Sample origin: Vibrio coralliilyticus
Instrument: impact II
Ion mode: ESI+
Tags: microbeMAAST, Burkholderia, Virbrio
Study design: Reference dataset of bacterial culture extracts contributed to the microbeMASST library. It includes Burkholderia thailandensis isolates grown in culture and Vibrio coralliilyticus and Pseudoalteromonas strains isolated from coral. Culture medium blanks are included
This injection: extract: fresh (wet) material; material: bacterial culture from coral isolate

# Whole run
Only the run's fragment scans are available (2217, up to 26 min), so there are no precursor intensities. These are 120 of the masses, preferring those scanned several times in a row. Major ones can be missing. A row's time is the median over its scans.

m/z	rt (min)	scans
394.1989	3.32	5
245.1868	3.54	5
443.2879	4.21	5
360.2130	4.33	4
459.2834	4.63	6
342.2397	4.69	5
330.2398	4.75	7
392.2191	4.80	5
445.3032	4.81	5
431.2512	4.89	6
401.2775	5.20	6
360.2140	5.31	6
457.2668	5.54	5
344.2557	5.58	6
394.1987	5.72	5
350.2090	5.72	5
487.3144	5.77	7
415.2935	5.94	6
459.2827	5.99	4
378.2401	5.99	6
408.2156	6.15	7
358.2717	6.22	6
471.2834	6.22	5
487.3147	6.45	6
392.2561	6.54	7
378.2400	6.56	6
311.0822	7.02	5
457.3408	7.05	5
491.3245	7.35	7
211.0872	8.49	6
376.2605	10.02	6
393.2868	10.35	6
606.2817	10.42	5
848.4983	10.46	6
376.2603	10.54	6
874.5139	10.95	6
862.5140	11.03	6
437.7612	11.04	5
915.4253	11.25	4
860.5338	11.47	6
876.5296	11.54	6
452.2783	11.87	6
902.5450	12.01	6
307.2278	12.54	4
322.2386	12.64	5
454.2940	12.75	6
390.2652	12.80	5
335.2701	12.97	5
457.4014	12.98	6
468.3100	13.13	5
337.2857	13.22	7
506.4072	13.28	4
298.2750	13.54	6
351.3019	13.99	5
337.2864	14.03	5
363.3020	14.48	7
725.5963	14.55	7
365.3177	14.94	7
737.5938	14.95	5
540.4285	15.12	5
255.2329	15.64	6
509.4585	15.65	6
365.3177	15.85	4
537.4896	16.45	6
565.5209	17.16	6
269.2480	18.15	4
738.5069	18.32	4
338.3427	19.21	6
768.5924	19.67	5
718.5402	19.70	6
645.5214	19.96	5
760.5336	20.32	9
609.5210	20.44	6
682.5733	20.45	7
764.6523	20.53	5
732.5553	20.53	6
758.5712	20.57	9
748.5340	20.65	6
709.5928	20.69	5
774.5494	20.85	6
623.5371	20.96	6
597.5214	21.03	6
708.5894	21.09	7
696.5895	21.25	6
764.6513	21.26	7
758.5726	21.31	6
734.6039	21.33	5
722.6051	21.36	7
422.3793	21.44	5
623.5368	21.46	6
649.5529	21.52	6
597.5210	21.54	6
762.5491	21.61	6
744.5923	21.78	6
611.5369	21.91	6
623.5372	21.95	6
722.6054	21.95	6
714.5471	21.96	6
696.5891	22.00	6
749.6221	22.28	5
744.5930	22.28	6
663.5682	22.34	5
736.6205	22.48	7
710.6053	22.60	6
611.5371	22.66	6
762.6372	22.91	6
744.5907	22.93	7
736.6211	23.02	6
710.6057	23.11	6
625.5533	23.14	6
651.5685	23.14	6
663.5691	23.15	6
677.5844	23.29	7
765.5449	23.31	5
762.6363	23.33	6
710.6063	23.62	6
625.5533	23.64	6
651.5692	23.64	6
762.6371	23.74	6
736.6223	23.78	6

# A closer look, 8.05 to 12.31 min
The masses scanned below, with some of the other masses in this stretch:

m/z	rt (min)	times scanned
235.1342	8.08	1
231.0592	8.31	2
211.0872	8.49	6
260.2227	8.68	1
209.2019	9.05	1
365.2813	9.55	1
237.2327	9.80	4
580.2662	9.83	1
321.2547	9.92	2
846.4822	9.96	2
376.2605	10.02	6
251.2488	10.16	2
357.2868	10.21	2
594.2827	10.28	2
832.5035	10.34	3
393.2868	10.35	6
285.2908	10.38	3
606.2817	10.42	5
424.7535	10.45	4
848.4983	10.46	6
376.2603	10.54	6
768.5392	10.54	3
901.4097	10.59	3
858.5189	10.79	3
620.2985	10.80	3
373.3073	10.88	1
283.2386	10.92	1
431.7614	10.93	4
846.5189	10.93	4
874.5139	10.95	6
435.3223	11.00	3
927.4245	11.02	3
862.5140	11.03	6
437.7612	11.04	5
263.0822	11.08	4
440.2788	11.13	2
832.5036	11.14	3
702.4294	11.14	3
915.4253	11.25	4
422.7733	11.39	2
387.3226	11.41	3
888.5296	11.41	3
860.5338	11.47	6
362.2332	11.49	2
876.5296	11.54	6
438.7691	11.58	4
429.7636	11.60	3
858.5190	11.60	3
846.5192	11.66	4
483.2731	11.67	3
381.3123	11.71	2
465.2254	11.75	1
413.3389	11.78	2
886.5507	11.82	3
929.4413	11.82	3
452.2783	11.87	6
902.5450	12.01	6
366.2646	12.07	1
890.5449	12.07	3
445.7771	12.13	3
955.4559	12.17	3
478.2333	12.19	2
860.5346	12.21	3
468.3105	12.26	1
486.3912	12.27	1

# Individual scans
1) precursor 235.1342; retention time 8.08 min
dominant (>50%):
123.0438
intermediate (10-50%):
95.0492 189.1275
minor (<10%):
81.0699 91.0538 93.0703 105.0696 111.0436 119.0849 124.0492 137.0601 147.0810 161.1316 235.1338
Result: Ion formula C14H19O3+; adduct and structure open.
Fragment ions: 81.0699 C6H9+ | 91.0538 C7H7+ | 93.0703 C7H9+ | 95.0492 C6H7O+ | 105.0696 C8H9+ | 111.0436 C6H7O2+ | 119.0849 C9H11+ | 123.0438 C7H7O2+ | 137.0601 C8H9O2+ | 147.0810 C10H11O+ | 161.1316 C12H17+ | 189.1275 C13H17O+ | 235.1338 C14H19O3+ precursor

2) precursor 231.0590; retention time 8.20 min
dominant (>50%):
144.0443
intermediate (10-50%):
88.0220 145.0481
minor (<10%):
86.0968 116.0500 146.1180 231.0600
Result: [M+H]+ of C12H10N2OS; best candidate, uncertain: 3-(4,5-dihydro-1,3-thiazole-2-carbonyl)-1H-indole, O=C(C1=NCCS1)c1c[nH]c2ccccc12. Likely class: Indoles and derivatives.
Ranked candidates for C12H10N2OS [M+H]+: 0.56 3-(4,5-dihydro-1,3-thiazole-2-carbonyl)-1H-indole, O=C(C1=NCCS1)c1c[nH]c2ccccc12 | 0.44 not listed
Fragment ions: 88.0220 C3H6NS+ | 116.0500 C8H6N+ | 144.0443 C9H6NO+ | 231.0600 C12H11N2OS+ precursor

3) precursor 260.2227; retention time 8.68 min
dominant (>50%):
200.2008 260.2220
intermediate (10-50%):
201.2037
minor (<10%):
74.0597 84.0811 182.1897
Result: Likely formula C14H29NO3 ([M+H]+, ion C14H30NO3+). Likely class: Carboxylic acids and derivatives.
Fragment ions: 74.0597 C3H8NO+ | 84.0811 C5H10N+ | 182.1897 C12H24N+ | 200.2008 C12H26NO+ | 260.2220 C14H30NO3+ precursor

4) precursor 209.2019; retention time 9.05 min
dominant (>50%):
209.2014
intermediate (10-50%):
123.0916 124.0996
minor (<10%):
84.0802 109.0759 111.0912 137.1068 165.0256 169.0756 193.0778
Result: Likely formula C13H24N2 ([M+H]+, ion C13H25N2+). Likely class: Azoles.
Ranked candidates for C13H24N2 [M+H]+: 0.14 CCCCCCCc1nc(C)c(C)n1C (in silico) | 0.14 4-ethyl-2-heptyl-5-methyl-1H-imidazole, CCCCCCCc1nc(CC)c(C)[nH]1 | 0.72 not listed
Fragment ions: 84.0802 C5H10N+ | 109.0759 C6H9N2+ | 111.0912 C6H11N2+ | 123.0916 C7H11N2+ | 137.1068 C8H13N2+ | 209.2014 C13H25N2+ precursor

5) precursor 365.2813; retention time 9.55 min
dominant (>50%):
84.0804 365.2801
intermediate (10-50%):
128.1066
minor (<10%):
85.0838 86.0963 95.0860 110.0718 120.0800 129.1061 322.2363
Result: Ion formula probably C21H37N2O3+.
Ranked candidates for C21H33NO3 [M+NH4]+: 0.16 C=C1CCCC2(C)CC3OC(=O)C(CN4CCCCC4CO)C3CC12 | 0.10 C=C1CCCC2(C)CC3OC(=O)C(CN4CC(C)OC(C)C4)C3CC12 | 0.03 C=C1CCCC2(C)CC3OC(=O)C(CN4CCCC4COC)C3CC12 | 0.71 not listed
Fragment ions: 84.0804 C5H10N+ | 86.0963 C5H12N+ | 120.0800 C8H10N+ | 128.1066 C7H14NO+ | 365.2801 C21H37N2O3+ precursor

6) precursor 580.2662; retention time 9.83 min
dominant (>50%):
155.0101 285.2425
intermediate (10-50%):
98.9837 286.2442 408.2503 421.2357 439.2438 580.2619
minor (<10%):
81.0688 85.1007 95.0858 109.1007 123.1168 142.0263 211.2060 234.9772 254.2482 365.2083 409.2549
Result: Likely formula C22H47NO12P2 ([M+H]+, ion C22H48NO12P2+). Likely class: Glycerophospholipids.
Ranked candidates for C22H47NO12P2 [M+H]+: 0.17 CCCCCCCCCCCCCC(=O)OCC(O)COP(=O)(O)OCC(O)COP(=O)(O)OCCN (in silico) | 0.06 CCCCCCCCCCCCCC(=O)OC(COP(=O)(O)OCCN)COP(=O)(O)OCC(O)CO (in silico) | 0.77 not listed
Fragment ions: 85.1007 C6H13+ | 95.0858 C7H11+ | 98.9837 H4O4P+ | 109.1007 C8H13+ | 123.1168 C9H15+ | 142.0263 C2H9NO4P+ | 155.0101 C3H8O5P+ | 211.2060 C14H27O+ | 234.9772 C3H9O8P2+ | 254.2482 C16H32NO+ | 285.2425 C17H33O3+ | 365.2083 C17H34O6P+ | 408.2503 C19H39NO6P+ | 421.2357 C20H38O7P+ | 439.2438 C20H40O8P+ | 580.2619 C22H48NO12P2+ precursor

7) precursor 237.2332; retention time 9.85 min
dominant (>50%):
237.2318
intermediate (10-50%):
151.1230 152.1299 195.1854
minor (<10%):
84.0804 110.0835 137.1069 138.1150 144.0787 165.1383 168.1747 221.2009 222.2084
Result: Ion formula C15H29N2+; adduct and structure open. Likely class: Azoles.
Fragment ions: 84.0804 C5H10N+ | 137.1069 C8H13N2+ | 151.1230 C9H15N2+ | 165.1383 C10H17N2+ | 168.1747 C11H22N+ | 195.1854 C12H23N2+ | 221.2009 C14H25N2+ | 237.2318 C15H29N2+ precursor

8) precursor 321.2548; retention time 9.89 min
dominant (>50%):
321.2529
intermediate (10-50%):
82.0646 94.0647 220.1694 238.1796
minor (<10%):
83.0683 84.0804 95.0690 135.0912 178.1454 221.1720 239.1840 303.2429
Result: Ion formula probably C19H33N2O2+.
Fragment ions: 82.0646 C5H8N+ | 84.0804 C5H10N+ | 94.0647 C6H8N+ | 135.0912 C8H11N2+ | 178.1454 C11H18N2+• | 220.1694 C14H22NO+ | 238.1796 C14H24NO2+ | 303.2429 C19H31N2O+ | 321.2529 C19H33N2O2+ precursor

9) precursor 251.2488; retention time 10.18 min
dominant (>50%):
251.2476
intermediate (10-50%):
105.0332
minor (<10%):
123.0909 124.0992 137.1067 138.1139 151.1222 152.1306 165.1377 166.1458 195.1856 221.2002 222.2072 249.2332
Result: Likely formula C16H30N2 ([M+H]+, ion C16H31N2+). Likely class: Azoles.
Fragment ions: 123.0909 C7H11N2+ | 137.1067 C8H13N2+ | 151.1222 C9H15N2+ | 165.1377 C10H17N2+ | 195.1856 C12H23N2+ | 221.2002 C14H25N2+ | 251.2476 C16H31N2+ precursor

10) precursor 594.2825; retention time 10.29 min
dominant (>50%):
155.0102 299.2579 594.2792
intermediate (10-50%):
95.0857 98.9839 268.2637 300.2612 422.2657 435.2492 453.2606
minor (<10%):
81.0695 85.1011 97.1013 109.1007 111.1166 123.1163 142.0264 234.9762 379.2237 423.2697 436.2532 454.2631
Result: Mass differences fit C2H8NO4P to 453.2606. Low-mass fragments fit 123.1163 C9H15+, 111.1166 C8H15+, 109.1007 C8H13+, 95.0857 C7H11+.

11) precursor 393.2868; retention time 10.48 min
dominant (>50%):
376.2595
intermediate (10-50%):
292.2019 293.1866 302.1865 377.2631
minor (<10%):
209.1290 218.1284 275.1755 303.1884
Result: Ion formula C21H37N4O3+; adduct and structure open. Likely class: Benzene and substituted derivatives.
Fragment ions: 209.1290 C11H17N2O2+ | 275.1755 C16H23N2O2+ | 292.2019 C16H26N3O2+ | 293.1866 C16H25N2O3+ | 302.1865 C19H26O3+• | 376.2595 C21H34N3O3+

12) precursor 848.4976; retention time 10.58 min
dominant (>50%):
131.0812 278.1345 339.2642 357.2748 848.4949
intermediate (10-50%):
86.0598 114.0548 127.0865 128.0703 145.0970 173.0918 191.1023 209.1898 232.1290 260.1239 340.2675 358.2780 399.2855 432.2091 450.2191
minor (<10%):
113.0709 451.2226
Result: Likely formula C38H69N7O14 ([M+H]+, ion C38H70N7O14+).
Ranked candidates for C38H69N7O14 [M+H]+: 0.20 CCCCCCCCCCCC(O)CC(=O)NC(CCCN(O)C(C)=O)C(=O)NC(CCCN(O)C(C)=O)C(=O)NC(CO)C(=O)NC(CCCN(O)C(C)=O)C(=O)O (in silico) | 0.80 not listed
Fragment ions: 86.0598 C4H8NO+ | 113.0709 C5H9N2O+ | 114.0548 C5H8NO2+ | 127.0865 C6H11N2O+ | 128.0703 C6H10NO2+ | 131.0812 C5H11N2O2+ | 145.0970 C6H13N2O2+ | 173.0918 C7H13N2O3+ | 191.1023 C7H15N2O4+ | 209.1898 C14H25O+ | 232.1290 C9H18N3O4+ | 260.1239 C10H18N3O5+ | 339.2642 C19H35N2O3+ | 848.4949 C38H70N7O14+ precursor

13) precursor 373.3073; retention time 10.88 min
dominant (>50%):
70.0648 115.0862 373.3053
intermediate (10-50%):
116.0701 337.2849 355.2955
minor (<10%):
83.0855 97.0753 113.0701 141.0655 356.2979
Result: Likely formula C20H40N2O4 ([M+H]+, ion C20H41N2O4+). Likely class: Carboxylic acids and derivatives.
Fragment ions: 70.0648 C4H8N+ | 83.0855 C6H11+ | 97.0753 C5H9N2+ | 113.0701 C5H9N2O+ | 115.0862 C5H11N2O+ | 116.0701 C5H10NO2+ | 141.0655 C6H9N2O2+ | 337.2849 C20H37N2O2+ | 355.2955 C20H39N2O3+ | 373.3053 C20H41N2O4+ precursor

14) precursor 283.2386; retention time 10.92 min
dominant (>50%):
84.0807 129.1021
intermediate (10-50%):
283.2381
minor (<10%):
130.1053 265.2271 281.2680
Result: Likely formula C16H30N2O2 ([M+H]+, ion C16H31N2O2+). Likely class: Carboxylic acids and derivatives.
Ranked candidates for C16H30N2O2 [M+H]+: 0.42 N-(2-oxoazepan-3-yl)decanamide, CCCCCCCCCC(=O)NC1CCCCNC1=O | 0.58 not listed
Fragment ions: 84.0807 C5H10N+ | 129.1021 C6H13N2O+ | 265.2271 C16H29N2O+ | 283.2381 C16H31N2O2+ precursor

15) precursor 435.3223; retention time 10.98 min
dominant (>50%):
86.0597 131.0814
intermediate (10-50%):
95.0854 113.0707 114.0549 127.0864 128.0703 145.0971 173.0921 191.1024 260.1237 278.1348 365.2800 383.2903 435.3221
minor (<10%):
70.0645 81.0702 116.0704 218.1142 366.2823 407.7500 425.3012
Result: Ranked ion formulas (unconfirmed): C25H43N2O4+, score 0.80. Top candidate: [M+H]+ of C25H42N2O4. Under C25H43N2O4+: peaks explained: 383.2903 C21H39N2O4+, 365.2800 C21H37N2O3+, 191.1024 C7H15N2O4+, 173.0921 C7H13N2O3+, 145.0971 C6H13N2O2+, 131.0814 C5H11N2O2+, 128.0703 C6H10NO2+, 127.0864 C6H11N2O+, 116.0704 C5H10NO2+, 114.0549 C5H8NO2+, 113.0707 C5H9N2O+, 95.0854 C7H11+, 86.0597 C4H8NO+, 81.0702 C6H9+, 70.0645 C4H8N+.

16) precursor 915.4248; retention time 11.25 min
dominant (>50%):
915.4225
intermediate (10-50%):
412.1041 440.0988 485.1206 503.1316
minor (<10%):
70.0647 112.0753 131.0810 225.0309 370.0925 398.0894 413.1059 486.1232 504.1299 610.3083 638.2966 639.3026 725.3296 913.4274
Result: Low-mass fragments fit 131.0810 C5H11N2O2+, 70.0647 C4H8N+.

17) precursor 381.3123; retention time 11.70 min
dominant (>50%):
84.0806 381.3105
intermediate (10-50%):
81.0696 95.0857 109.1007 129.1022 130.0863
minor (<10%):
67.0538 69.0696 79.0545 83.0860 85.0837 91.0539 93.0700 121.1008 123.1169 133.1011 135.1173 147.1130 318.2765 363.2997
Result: Tentative: FA 16:2 amide of lysine (C22H40N2O3, [M+H]+). Belongs to N-acyl amide.
Fragment ions: 67.0538 C5H7+ | 81.0696 C6H9+ | 84.0806 C5H10N+ | 95.0857 C7H11+ | 109.1007 C8H13+ | 123.1169 C9H15+ | 129.1022 C6H13N2O+ | 130.0863 C6H12NO2+ | 147.1130 C6H15N2O2+ | 381.3105 C22H41N2O3+ precursor

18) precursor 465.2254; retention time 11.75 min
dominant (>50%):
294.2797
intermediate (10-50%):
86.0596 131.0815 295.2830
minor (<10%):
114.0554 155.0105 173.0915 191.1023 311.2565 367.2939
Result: Ranked ion formulas (unconfirmed): C24H37N2O3S2+, score 0.23. Low-mass fragments fit 173.0915 C7H13N2O3+, 131.0815 C5H11N2O2+, 114.0554 C5H8NO2+, 86.0596 C4H8NO+.

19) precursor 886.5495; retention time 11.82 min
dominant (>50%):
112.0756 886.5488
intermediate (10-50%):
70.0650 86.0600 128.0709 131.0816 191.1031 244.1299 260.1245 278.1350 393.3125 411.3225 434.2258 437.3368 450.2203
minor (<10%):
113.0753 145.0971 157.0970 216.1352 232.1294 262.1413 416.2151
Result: Low-mass fragments fit 145.0971 C6H13N2O2+, 131.0816 C5H11N2O2+, 128.0709 C6H10NO2+, 86.0600 C4H8NO+, 70.0650 C4H8N+. Often a marker: 70.0650 (proline immonium); isomers are possible.

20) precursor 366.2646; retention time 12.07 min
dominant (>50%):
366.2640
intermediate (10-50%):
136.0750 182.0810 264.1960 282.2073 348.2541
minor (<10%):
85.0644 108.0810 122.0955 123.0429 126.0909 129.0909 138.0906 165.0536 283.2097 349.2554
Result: Likely formula C21H35NO4 ([M+H]+, ion C21H36NO4+).
Fragment ions: 85.0644 C5H9O+ | 108.0810 C7H10N+ | 122.0955 C8H12N+ | 126.0909 C7H12NO+ | 129.0909 C7H13O2+ | 136.0750 C8H10NO+ | 138.0906 C8H12NO+ | 165.0536 C9H9O3+ | 182.0810 C9H12NO3+ | 264.1960 C16H26NO2+ | 282.2073 C16H28NO3+ | 348.2541 C21H34NO3+ | 366.2640 C21H36NO4+ precursor

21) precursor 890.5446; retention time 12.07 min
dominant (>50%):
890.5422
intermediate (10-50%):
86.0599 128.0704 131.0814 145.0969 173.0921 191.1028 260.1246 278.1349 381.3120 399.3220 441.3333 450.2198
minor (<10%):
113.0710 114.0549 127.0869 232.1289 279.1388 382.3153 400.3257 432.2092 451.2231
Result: Likely formula C41H75N7O14 ([M+H]+, ion C41H76N7O14+).
Ranked candidates for C41H75N7O14 [M+H]+: 0.14 CCCCCCCCCCCCCCC(O)CC(=O)NC(CCCN(O)C(C)=O)C(=O)NC(CCCN(O)C(C)=O)C(=O)NC(CO)C(=O)NC(CCCN(O)C(C)=O)C(=O)O (in silico) | 0.86 not listed
Fragment ions: 86.0599 C4H8NO+ | 113.0710 C5H9N2O+ | 114.0549 C5H8NO2+ | 127.0869 C6H11N2O+ | 128.0704 C6H10NO2+ | 131.0814 C5H11N2O2+ | 145.0969 C6H13N2O2+ | 173.0921 C7H13N2O3+ | 191.1028 C7H15N2O4+ | 232.1289 C9H18N3O4+ | 381.3120 C22H41N2O3+ | 890.5422 C41H76N7O14+ precursor

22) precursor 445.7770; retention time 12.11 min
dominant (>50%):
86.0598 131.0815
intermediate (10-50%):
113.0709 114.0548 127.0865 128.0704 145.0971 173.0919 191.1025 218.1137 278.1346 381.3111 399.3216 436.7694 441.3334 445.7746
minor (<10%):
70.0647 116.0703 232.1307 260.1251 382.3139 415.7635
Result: Low-mass fragments fit 173.0919 C7H13N2O3+, 145.0971 C6H13N2O2+, 131.0815 C5H11N2O2+, 116.0703 C5H10NO2+, 114.0548 C5H8NO2+, 113.0709 C5H9N2O+, 86.0598 C4H8NO+, 70.0647 C4H8N+.

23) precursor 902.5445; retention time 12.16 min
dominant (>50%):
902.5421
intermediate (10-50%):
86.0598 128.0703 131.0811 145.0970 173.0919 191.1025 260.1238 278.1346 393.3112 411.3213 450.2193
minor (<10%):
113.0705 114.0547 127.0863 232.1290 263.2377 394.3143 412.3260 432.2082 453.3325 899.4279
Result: Likely formula C42H75N7O14 ([M+H]+, ion C42H76N7O14+).
Ranked candidates for C42H75N7O14 [M+H]+: 0.11 CCCCCCC=CCCCCCCCC(O)CC(=O)NC(CCCN(O)C(C)=O)C(=O)NC(CCCN(O)C(C)=O)C(=O)NC(CO)C(=O)NC(CCCN(O)C(C)=O)C(=O)O (in silico) | 0.89 not listed
Fragment ions: 86.0598 C4H8NO+ | 113.0705 C5H9N2O+ | 114.0547 C5H8NO2+ | 127.0863 C6H11N2O+ | 128.0703 C6H10NO2+ | 131.0811 C5H11N2O2+ | 145.0970 C6H13N2O2+ | 173.0919 C7H13N2O3+ | 191.1025 C7H15N2O4+ | 232.1290 C9H18N3O4+ | 260.1238 C10H18N3O5+ | 263.2377 C18H31O+ | 393.3112 C23H41N2O3+ | 902.5421 C42H76N7O14+ precursor

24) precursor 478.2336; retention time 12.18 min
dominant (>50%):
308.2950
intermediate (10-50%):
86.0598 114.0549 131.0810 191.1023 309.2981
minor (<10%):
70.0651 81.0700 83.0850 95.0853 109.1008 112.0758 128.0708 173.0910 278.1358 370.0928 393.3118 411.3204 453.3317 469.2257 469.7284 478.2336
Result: Low-mass fragments fit 131.0810 C5H11N2O2+, 128.0708 C6H10NO2+, 114.0549 C5H8NO2+, 95.0853 C7H11+, 86.0598 C4H8NO+, 81.0700 C6H9+.

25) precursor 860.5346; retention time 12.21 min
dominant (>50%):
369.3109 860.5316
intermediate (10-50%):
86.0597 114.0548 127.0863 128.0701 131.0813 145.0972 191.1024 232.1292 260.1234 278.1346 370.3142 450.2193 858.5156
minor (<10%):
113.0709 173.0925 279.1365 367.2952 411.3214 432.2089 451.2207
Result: Likely formula C40H73N7O13 ([M+H]+, ion C40H74N7O13+).
Ranked candidates for C40H73N7O13 [M+H]+: 0.20 CCCCCCCCCCCCCCCC(=O)NC(CCCN(O)C(C)=O)C(=O)NC(CCCN(O)C(C)=O)C(=O)NC(CO)C(=O)NC(CCCN(O)C(C)=O)C(=O)O (in silico) | 0.80 not listed
Fragment ions: 86.0597 C4H8NO+ | 113.0709 C5H9N2O+ | 114.0548 C5H8NO2+ | 127.0863 C6H11N2O+ | 128.0701 C6H10NO2+ | 131.0813 C5H11N2O2+ | 145.0972 C6H13N2O2+ | 173.0925 C7H13N2O3+ | 191.1024 C7H15N2O4+ | 260.1234 C10H18N3O5+ | 367.2952 C21H39N2O3+ | 369.3109 C21H41N2O3+ | 860.5316 C40H74N7O13+ precursor

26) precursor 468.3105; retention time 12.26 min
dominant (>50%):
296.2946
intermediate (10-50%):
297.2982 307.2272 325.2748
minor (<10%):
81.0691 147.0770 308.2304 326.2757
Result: Ion formula C22H47NO7P+; adduct and structure open. Likely class: Glycerophospholipids.
Fragment ions: 296.2946 C19H38NO+ | 307.2272 C19H31O3+ | 325.2748 C20H37O3+

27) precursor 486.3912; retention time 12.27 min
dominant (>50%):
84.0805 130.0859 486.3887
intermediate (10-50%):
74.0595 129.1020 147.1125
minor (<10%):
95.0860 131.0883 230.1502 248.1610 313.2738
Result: Likely formula C26H51N3O5 ([M+H]+, ion C26H52N3O5+). Likely class: Carboxylic acids and derivatives.
Ranked candidates for C26H51N3O5 [M+H]+: 0.17 CCCCCCCCCCCCCCCC(=O)NC(CCCCN)C(=O)NC(C(=O)O)C(C)O | 0.07 CCCCCCCCCCCCCCCC(=O)NC(C(=O)NC(CCCCN)C(=O)O)C(C)O (in silico) | 0.05 CCCCCCCCCCCCCCCC(=O)OC(C)C(N)C(=O)NC(CCCCN)C(=O)O (in silico) | 0.71 not listed
Fragment ions: 74.0595 C3H8NO+ | 84.0805 C5H10N+ | 95.0860 C7H11+ | 129.1020 C6H13N2O+ | 130.0859 C6H12NO2+ | 147.1125 C6H15N2O2+ | 230.1502 C10H20N3O3+ | 248.1610 C10H22N3O4+ | 313.2738 C19H37O3+ | 486.3887 C26H52N3O5+ precursor

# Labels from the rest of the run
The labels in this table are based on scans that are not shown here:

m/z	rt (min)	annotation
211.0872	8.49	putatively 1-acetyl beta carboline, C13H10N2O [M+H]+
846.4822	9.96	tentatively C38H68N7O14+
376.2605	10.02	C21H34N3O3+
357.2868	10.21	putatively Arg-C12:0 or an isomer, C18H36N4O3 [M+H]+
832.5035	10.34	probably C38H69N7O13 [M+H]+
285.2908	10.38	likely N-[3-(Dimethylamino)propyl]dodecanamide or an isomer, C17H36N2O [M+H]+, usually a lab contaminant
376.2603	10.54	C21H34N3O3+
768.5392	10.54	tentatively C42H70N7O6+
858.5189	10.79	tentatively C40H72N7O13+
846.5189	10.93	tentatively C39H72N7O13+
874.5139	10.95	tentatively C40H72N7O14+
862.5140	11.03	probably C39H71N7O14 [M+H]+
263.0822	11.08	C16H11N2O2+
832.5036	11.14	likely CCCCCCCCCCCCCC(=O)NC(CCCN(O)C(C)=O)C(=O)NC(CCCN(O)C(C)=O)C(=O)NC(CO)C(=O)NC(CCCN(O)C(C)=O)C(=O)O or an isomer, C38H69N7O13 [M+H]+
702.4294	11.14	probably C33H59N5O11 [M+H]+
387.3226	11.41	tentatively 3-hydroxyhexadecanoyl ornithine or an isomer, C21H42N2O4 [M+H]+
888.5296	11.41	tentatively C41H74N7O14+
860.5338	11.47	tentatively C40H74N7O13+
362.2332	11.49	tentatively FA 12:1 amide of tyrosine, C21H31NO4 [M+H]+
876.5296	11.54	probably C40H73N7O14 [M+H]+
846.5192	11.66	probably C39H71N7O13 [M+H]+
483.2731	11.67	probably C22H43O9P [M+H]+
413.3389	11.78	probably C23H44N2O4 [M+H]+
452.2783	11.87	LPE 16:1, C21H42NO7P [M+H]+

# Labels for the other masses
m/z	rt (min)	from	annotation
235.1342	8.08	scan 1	C14H19O3+
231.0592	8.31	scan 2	tentatively 3-(4,5-dihydro-1,3-thiazole-2-carbonyl)-1H-indole, C12H10N2OS [M+H]+
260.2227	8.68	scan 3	probably C14H29NO3 [M+H]+
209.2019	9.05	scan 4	probably C13H24N2 [M+H]+
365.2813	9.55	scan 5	tentatively C21H37N2O3+
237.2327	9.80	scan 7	C15H29N2+
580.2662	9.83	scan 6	probably C22H47NO12P2 [M+H]+
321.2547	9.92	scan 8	tentatively C19H33N2O2+
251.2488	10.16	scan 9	probably C16H30N2 [M+H]+
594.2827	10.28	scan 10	unknown
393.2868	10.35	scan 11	C21H37N4O3+
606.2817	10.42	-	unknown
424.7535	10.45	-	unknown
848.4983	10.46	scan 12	probably C38H69N7O14 [M+H]+
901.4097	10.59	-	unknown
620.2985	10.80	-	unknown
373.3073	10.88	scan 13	probably C20H40N2O4 [M+H]+
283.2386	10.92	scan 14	probably C16H30N2O2 [M+H]+
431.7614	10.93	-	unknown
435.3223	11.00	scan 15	unknown
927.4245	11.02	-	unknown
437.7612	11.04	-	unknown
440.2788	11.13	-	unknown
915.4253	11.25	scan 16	unknown
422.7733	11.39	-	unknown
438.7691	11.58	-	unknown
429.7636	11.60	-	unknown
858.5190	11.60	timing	probably [M+H-H2O]+ of the molecule that gives 876.5296 (C40H73N7O14)
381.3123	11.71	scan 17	tentatively FA 16:2 amide of lysine or an isomer, C22H40N2O3 [M+H]+
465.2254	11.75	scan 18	unknown
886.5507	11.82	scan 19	unknown
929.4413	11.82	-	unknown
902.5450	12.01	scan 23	probably C42H75N7O14 [M+H]+
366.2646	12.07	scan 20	probably C21H35NO4 [M+H]+
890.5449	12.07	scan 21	probably C41H75N7O14 [M+H]+
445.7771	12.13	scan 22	unknown
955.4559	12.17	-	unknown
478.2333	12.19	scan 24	unknown
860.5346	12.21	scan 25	probably C40H73N7O13 [M+H]+
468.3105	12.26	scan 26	C22H47NO7P+
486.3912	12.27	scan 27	probably C26H51N3O5 [M+H]+

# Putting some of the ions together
- At 11.54 min, 2 masses probably come from one molecule, C40H73N7O14: 876.5296 [M+H]+ and 858.5190 [M+H-H2O]+.